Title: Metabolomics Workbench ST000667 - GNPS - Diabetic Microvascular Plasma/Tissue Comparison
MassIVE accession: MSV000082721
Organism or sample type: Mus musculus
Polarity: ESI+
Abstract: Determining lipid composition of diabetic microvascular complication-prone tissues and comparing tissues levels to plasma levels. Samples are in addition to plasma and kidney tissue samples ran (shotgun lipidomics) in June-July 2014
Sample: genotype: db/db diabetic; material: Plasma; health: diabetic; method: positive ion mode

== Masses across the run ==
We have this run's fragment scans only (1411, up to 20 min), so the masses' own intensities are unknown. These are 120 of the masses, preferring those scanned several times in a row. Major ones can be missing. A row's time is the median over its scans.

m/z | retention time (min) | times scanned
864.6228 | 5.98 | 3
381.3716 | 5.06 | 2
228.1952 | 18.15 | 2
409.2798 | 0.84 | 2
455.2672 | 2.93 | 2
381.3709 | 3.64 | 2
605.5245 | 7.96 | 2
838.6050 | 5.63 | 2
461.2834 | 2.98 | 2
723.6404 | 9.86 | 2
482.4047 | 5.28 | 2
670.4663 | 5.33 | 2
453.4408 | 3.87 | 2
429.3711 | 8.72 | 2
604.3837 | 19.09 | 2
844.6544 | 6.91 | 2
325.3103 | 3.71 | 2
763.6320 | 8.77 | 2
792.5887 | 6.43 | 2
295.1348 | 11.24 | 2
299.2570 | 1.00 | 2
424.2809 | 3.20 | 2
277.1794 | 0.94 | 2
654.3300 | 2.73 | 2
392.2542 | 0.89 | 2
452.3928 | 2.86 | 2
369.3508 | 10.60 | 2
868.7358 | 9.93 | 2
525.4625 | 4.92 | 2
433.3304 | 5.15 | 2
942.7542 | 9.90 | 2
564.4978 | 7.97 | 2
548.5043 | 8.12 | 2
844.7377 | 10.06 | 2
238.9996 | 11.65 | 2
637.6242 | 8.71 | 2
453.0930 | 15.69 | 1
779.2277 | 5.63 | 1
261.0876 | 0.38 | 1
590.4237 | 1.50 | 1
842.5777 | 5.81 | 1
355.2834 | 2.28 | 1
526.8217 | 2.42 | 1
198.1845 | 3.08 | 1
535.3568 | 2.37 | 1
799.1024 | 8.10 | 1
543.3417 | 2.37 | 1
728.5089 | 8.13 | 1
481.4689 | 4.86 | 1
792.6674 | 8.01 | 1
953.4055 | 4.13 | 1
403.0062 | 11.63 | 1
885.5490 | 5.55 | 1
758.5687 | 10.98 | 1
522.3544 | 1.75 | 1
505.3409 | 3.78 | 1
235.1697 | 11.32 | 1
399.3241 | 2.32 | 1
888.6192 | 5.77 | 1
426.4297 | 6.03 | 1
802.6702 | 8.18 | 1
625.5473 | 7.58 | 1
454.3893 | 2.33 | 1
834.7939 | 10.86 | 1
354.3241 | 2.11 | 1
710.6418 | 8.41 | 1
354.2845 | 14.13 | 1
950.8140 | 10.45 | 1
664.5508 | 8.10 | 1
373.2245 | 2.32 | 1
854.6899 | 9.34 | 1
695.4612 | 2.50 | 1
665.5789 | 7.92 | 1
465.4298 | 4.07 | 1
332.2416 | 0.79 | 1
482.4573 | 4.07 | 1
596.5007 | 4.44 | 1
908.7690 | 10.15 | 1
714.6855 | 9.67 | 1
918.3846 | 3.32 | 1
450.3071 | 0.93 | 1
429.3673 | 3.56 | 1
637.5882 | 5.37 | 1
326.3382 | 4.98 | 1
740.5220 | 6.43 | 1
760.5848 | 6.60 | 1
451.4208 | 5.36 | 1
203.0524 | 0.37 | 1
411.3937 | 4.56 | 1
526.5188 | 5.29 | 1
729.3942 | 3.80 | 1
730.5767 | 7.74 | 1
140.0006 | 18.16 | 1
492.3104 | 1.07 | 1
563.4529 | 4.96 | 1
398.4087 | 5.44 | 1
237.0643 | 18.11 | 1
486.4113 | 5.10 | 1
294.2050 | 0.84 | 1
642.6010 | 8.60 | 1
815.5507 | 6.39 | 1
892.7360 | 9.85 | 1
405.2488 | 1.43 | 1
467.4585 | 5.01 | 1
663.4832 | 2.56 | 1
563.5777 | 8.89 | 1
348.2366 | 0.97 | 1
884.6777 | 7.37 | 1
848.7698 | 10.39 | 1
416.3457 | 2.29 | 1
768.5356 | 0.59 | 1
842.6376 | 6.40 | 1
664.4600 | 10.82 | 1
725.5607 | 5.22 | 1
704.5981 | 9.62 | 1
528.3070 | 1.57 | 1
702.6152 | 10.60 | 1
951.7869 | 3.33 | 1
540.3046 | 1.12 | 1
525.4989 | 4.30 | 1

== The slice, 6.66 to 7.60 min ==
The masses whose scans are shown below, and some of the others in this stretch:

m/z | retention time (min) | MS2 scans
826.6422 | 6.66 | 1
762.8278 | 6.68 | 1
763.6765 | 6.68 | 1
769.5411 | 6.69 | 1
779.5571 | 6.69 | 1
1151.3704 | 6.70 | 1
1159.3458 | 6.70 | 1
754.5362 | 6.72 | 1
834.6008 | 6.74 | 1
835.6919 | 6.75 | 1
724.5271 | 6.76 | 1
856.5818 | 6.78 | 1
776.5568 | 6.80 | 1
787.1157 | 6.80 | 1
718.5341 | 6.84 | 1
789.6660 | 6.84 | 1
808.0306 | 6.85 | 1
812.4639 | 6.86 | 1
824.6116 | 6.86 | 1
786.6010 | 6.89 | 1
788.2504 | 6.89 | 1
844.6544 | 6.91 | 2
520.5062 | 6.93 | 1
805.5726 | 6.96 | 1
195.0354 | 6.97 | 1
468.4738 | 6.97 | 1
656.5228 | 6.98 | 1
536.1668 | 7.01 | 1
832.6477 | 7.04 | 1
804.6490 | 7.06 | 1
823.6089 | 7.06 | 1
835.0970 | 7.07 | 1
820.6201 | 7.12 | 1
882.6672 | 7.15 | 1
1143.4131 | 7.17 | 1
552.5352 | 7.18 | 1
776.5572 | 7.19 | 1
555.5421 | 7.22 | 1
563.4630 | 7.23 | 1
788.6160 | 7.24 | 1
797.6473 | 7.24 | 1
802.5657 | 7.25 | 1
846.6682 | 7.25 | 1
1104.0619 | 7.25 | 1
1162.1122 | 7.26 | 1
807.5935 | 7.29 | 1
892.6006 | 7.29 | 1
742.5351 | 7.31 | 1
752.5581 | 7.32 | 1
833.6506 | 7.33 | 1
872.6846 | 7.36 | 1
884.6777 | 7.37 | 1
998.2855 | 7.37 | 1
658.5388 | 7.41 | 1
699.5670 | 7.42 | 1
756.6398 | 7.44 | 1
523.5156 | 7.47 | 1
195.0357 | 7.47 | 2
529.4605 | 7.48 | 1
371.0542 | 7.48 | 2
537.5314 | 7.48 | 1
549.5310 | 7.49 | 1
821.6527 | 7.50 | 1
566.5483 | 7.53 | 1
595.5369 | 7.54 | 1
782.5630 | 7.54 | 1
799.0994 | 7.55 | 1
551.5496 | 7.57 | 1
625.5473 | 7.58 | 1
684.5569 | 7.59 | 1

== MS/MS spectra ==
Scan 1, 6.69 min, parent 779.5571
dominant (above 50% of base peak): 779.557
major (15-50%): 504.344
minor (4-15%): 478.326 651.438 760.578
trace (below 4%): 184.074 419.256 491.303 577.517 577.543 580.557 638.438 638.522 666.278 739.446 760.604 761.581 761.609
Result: Tentative composition C43H81NaO8P+. This ion alone may not settle the call.

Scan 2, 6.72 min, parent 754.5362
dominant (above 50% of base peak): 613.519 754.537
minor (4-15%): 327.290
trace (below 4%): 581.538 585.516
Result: Tentative composition C42H77NO8P+. Class: Glycerophospholipids.
Fragment ions: 327.290 = C20H39O3+; 613.519 = C40H69O4+; 754.537 = C42H77NO8P+ (precursor)

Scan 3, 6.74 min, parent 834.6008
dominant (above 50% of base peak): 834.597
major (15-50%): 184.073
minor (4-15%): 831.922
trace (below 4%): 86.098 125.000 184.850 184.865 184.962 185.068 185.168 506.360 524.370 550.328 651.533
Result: [M+H]+ of PC 40:6, C48H84NO8P (rule-based lipid annotation). Only the total of carbons and double bonds is known.
Fragment ions: 86.098 = C5H12N+; 125.000 = C2H6O4P+; 184.073 = C5H15NO4P+; 524.370 = C26H55NO7P+; 550.328 = C30H49NO6P+; 834.597 = C48H85NO8P+ (precursor)

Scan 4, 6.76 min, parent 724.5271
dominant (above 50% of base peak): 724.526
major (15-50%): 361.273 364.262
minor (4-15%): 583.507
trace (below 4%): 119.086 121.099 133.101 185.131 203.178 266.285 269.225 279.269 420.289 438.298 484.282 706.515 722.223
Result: Tentatively the lipid PE O-36:5 (C41H74NO7P, [M+H]+).
Fragment ions: 266.285 = C18H36N+; 279.269 = C19H35O+; 361.273 = C23H37O3+; 364.262 = C18H39NO4P+; 484.282 = C25H43NO6P+; 583.507 = C39H67O3+; 724.526 = C41H75NO7P+ (precursor)

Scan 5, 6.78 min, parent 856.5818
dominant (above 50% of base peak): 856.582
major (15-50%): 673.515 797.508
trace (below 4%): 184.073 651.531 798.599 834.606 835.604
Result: Comes out with scan 3, and the two masses fit one molecule, C48H84NO8P, as [M+H]+ there and [M+Na]+ here. That would make the ion C48H84NNaO8P+.
Fragment ions: 797.508 = C45H75NaO8P+ (loss of C3H9N); 856.582 = C48H84NNaO8P+ (precursor)

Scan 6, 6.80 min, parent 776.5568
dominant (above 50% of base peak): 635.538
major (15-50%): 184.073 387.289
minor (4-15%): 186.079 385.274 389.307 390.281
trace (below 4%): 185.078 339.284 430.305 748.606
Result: Ion formula C45H79NO7P+; adduct and structure open.

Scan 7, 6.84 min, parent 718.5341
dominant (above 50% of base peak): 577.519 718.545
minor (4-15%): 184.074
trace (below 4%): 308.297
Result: Ion formula C39H77NO8P+; adduct and structure open. Class: Glycerophospholipids.
Fragment ions: 184.074 = C5H15NO4P+; 577.519 = C37H69O4+; 718.545 = C39H77NO8P+ (precursor)

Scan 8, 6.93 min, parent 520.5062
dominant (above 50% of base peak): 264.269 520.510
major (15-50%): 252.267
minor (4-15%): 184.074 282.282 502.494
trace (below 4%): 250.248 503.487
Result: Cer 18:1;O2/16:0, C34H67NO3, [M+H-H2O]+; ceramide by its class-specific fragments. Double-bond positions are not determined.
Fragment ions: 264.269 = C18H34N+; 520.510 = C34H66NO2+ (precursor)

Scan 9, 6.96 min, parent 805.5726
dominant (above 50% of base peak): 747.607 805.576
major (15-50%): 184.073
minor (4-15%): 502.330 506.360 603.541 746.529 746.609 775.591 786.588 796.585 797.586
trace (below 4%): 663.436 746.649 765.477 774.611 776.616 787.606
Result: Tentative composition C45H83NaO8P+. This ion alone may not settle the call.

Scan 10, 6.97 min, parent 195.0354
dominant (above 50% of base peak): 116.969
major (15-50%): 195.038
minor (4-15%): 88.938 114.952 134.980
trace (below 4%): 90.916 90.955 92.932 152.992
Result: Reads as inorganic or metal-containing ion.

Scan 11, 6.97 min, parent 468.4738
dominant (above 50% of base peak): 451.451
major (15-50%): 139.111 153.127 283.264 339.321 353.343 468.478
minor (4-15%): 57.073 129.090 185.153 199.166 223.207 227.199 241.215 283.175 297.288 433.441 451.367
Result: Precursor loses NH3 to 451.451, H2O + NH3 to 433.441. Ranked ion formulas (unconfirmed): C30H62NO2+ 0.71. Under C30H62NO2+: assigned ions: 451.451 C30H59O2+, 433.441 C30H57O+, 353.343 C23H45O2+, 283.264 C18H35O2+, 223.207 C15H27O+, 185.153 C11H21O2+, 153.127 C10H17O+, 129.090 C7H13O2+.

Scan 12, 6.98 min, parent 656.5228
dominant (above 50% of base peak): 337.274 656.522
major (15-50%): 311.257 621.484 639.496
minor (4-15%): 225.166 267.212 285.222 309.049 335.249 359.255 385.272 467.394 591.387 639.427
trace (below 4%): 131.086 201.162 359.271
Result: Ion formula C41H70NO5+; adduct and structure open. Class: Glycerolipids. A better scan would help confirm this.
Fragment ions: 131.086 = C10H11+; 267.212 = C20H27+; 285.222 = C20H29O+; 311.257 = C19H35O3+; 337.274 = C21H37O3+; 639.496 = C41H67O5+ (loss of NH3); 656.522 = C41H70NO5+ (precursor)

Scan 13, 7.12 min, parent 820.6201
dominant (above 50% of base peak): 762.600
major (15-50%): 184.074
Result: Tentative composition C48H87NO7P+. A better scan would help confirm this. Some main peaks are unassigned, so the spectrum may be mixed.

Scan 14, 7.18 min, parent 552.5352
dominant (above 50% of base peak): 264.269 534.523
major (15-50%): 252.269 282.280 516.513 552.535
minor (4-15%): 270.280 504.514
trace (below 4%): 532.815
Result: [M+H]+ of Cer 18:1;O2/17:0, C35H69NO3 (rule-based lipid annotation).
Fragment ions: 252.269 = C17H34N+; 264.269 = C18H34N+; 270.280 = C17H36NO+; 282.280 = C18H36NO+; 504.514 = C34H66NO+ (loss of CH4O2); 516.513 = C35H66NO+ (loss of 2 H2O); 534.523 = C35H68NO2+ (loss of H2O); 552.535 = C35H70NO3+ (precursor)

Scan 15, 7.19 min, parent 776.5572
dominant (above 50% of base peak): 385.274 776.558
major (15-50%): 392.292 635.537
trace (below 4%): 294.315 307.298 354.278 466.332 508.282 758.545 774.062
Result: Tentatively the lipid PE O-40:7 (C45H78NO7P, [M+H]+).
Fragment ions: 392.292 = C20H43NO4P+; 508.282 = C27H43NO6P+; 776.558 = C45H79NO7P+ (precursor)

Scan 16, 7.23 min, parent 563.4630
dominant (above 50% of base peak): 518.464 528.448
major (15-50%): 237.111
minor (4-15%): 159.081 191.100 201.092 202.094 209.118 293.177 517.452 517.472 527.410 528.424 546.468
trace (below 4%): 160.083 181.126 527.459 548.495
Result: Ranked ion formulas (unconfirmed): C30H63N2O7+ 0.15.

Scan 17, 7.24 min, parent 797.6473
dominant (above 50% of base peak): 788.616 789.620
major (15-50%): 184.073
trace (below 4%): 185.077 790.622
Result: Tentative composition C46H90N2O6P+. A better scan would help confirm this. Some main peaks are unassigned, so the spectrum may be mixed.

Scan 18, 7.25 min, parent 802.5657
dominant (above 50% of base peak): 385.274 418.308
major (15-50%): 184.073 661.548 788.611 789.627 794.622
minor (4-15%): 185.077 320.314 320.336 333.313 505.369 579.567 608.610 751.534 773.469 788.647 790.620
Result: Ion formula C47H81NO7P+; adduct and structure open. Class: Glycerophospholipids.
Fragment ions: 184.073 = C5H15NO4P+; 418.308 = C22H45NO4P+; 608.610 = C43H78N+

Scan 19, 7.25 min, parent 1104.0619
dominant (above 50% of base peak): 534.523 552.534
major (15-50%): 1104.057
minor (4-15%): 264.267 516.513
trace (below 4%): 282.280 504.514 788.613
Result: Elutes with scan 14, and the two masses fit one molecule, C35H69NO3, as [M+H]+ there and [2M+H]+ here. So this ion is probably C70H139N2O6+.

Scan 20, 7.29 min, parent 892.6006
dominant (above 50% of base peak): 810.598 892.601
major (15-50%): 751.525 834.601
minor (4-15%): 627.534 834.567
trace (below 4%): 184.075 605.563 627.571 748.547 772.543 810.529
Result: Tentatively the lipid PS 42:3 (C48H88NO10P, [M+Na]+). This ion alone may not settle the call.

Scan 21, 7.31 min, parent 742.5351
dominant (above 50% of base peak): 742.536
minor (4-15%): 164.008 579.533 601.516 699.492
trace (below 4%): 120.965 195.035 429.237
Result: Tentatively the lipid PE 34:0 (C39H78NO8P, [M+Na]+).
Fragment ions: 164.008 = C2H8NNaO4P+; 429.237 = C20H39NaO6P+; 601.516 = C37H70NaO4+; 699.492 = C37H73NaO8P+ (loss of C2H5N); 742.536 = C39H78NNaO8P+ (precursor)

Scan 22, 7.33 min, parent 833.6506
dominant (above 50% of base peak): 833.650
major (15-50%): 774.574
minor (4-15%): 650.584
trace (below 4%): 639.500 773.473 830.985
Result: Likely the lipid SM 42:3;O2 (C47H91N2O6P, [M+Na]+).
Fragment ions: 774.574 = C44H82NNaO6P+ (loss of C3H9N); 833.650 = C47H91N2NaO6P+ (precursor)

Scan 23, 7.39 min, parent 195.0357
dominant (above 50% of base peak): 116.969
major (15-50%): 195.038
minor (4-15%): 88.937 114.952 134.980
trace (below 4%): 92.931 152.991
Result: Reads as inorganic or metal-containing ion.

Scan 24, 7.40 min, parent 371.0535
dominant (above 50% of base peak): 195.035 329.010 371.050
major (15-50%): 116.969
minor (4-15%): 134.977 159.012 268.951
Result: Reads as metal adduct ion.

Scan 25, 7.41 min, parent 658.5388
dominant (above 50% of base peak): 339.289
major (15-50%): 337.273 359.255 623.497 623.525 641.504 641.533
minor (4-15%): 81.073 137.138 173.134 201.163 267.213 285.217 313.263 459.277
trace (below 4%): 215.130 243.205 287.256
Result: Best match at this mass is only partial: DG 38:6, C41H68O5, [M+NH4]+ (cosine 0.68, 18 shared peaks).

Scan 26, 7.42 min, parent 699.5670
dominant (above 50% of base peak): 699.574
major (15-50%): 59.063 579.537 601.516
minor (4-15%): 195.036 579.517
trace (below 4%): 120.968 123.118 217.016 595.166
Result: Ion formula C43H75N2O5+; adduct and structure open. This ion alone may not settle the call.
Fragment ions: 123.118 = C9H15+; 579.517 = C40H67O2+; 579.537 = C37H71O4+; 601.516 = C39H69O4+ (loss of C4H6N2O); 699.574 = C43H75N2O5+ (precursor)

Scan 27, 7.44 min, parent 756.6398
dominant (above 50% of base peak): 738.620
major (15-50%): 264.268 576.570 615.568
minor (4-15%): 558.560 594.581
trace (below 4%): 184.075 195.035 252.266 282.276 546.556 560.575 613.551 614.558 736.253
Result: Ion formula C44H86NO8+; adduct and structure open. Class: Sphingolipids.
Fragment ions: 264.268 = C18H34N+; 558.560 = C38H72NO+; 576.570 = C38H74NO2+; 594.581 = C38H76NO3+; 615.568 = C41H75O3+

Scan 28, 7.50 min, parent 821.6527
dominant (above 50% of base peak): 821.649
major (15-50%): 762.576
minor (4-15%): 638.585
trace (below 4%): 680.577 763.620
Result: Likely the lipid SM 41:2;O2 (C46H91N2O6P, [M+Na]+).
Fragment ions: 762.576 = C43H82NNaO6P+ (loss of C3H9N); 821.649 = C46H91N2NaO6P+ (precursor)

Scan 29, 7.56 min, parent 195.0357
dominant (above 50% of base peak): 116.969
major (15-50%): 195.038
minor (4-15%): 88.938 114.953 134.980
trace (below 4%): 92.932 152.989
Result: Reads as inorganic or metal-containing ion.

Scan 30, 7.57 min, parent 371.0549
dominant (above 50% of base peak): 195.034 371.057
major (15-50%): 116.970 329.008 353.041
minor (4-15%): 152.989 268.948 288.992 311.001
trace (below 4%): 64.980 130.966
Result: Precursor loses C3H6 to 329.008. Ranked ion formulas (unconfirmed): C15H16FN2O4S2+ 0.38.

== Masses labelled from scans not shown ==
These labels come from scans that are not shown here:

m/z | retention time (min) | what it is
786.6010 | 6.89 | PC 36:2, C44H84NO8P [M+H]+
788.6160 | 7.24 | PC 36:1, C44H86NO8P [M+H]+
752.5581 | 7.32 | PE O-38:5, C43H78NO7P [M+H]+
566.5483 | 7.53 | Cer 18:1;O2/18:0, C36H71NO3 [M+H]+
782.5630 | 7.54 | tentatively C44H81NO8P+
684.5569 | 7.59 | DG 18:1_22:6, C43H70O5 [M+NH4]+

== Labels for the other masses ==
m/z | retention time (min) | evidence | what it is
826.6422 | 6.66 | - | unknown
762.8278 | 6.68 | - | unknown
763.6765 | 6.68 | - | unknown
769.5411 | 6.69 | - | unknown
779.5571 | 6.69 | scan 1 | tentatively C43H81NaO8P+
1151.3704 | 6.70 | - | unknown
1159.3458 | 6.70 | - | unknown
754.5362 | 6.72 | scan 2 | tentatively C42H77NO8P+
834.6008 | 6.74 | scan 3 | PC 40:6, C48H84NO8P [M+H]+
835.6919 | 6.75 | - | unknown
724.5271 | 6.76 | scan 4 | tentatively PE O-36:5, C41H74NO7P [M+H]+
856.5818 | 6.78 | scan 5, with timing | probably [M+Na]+ of the molecule that gives 834.6008 (PC 40:6)
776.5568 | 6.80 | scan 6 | probably C45H79NO7P+
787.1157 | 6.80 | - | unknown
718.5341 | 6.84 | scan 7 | C39H77NO8P+
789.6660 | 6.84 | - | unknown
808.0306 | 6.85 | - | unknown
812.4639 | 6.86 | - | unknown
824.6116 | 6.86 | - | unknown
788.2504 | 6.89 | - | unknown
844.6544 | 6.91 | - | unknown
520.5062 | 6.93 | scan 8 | Cer 18:1;O2/16:0, C34H67NO3 [M+H-H2O]+
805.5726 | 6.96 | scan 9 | tentatively C45H83NaO8P+
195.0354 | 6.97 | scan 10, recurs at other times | probably an inorganic or metal-containing ion (perhaps background, or a peak's tail)
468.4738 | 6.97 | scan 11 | unknown
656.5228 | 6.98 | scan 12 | probably C41H70NO5+
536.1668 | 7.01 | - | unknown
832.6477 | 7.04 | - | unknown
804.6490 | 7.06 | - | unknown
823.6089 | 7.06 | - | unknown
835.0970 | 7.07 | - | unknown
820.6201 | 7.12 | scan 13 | tentatively C48H87NO7P+ (the spectrum may be mixed)
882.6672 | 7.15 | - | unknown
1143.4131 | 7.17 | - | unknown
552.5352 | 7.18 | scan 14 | Cer 18:1;O2/17:0, C35H69NO3 [M+H]+
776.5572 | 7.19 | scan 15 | tentatively PE O-40:7, C45H78NO7P [M+H]+
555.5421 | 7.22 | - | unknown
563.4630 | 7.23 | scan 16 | unknown
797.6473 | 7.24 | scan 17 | tentatively C46H90N2O6P+ (the spectrum may be mixed)
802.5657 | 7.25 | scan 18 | C47H81NO7P+
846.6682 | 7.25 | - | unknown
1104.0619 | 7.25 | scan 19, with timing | probably [2M+H]+ of the molecule that gives 552.5352 (Cer 18:1;O2/17:0)
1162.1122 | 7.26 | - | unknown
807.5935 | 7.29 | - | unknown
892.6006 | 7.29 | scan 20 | tentatively PS 42:3, C48H88NO10P [M+Na]+
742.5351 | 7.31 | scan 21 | tentatively PE 34:0, C39H78NO8P [M+Na]+
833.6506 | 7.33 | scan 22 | likely SM 42:3;O2, C47H91N2O6P [M+Na]+
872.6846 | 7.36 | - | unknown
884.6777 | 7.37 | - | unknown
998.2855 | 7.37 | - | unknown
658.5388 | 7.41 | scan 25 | unknown
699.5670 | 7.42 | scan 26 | probably C43H75N2O5+
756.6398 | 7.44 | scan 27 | C44H86NO8+
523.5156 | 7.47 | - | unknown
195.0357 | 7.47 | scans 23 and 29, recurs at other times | probably an inorganic or metal-containing ion (perhaps background, or a peak's tail)
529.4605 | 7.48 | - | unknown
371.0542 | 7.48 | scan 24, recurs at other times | probably a metal adduct ion (perhaps background, or a peak's tail)
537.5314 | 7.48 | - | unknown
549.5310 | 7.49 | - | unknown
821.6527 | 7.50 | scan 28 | likely SM 41:2;O2, C46H91N2O6P [M+Na]+
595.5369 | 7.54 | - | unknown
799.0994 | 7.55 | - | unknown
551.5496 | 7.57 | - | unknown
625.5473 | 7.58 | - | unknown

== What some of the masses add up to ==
- At 6.74 min, 2 masses probably come from one molecule, PC 40:6 (C48H84NO8P): 834.6008 [M+H]+ and 856.5818 [M+Na]+.
- At 7.18 min, 2 masses probably come from one molecule, Cer 18:1;O2/17:0 (C35H69NO3): 552.5352 [M+H]+ and 1104.0619 [2M+H]+.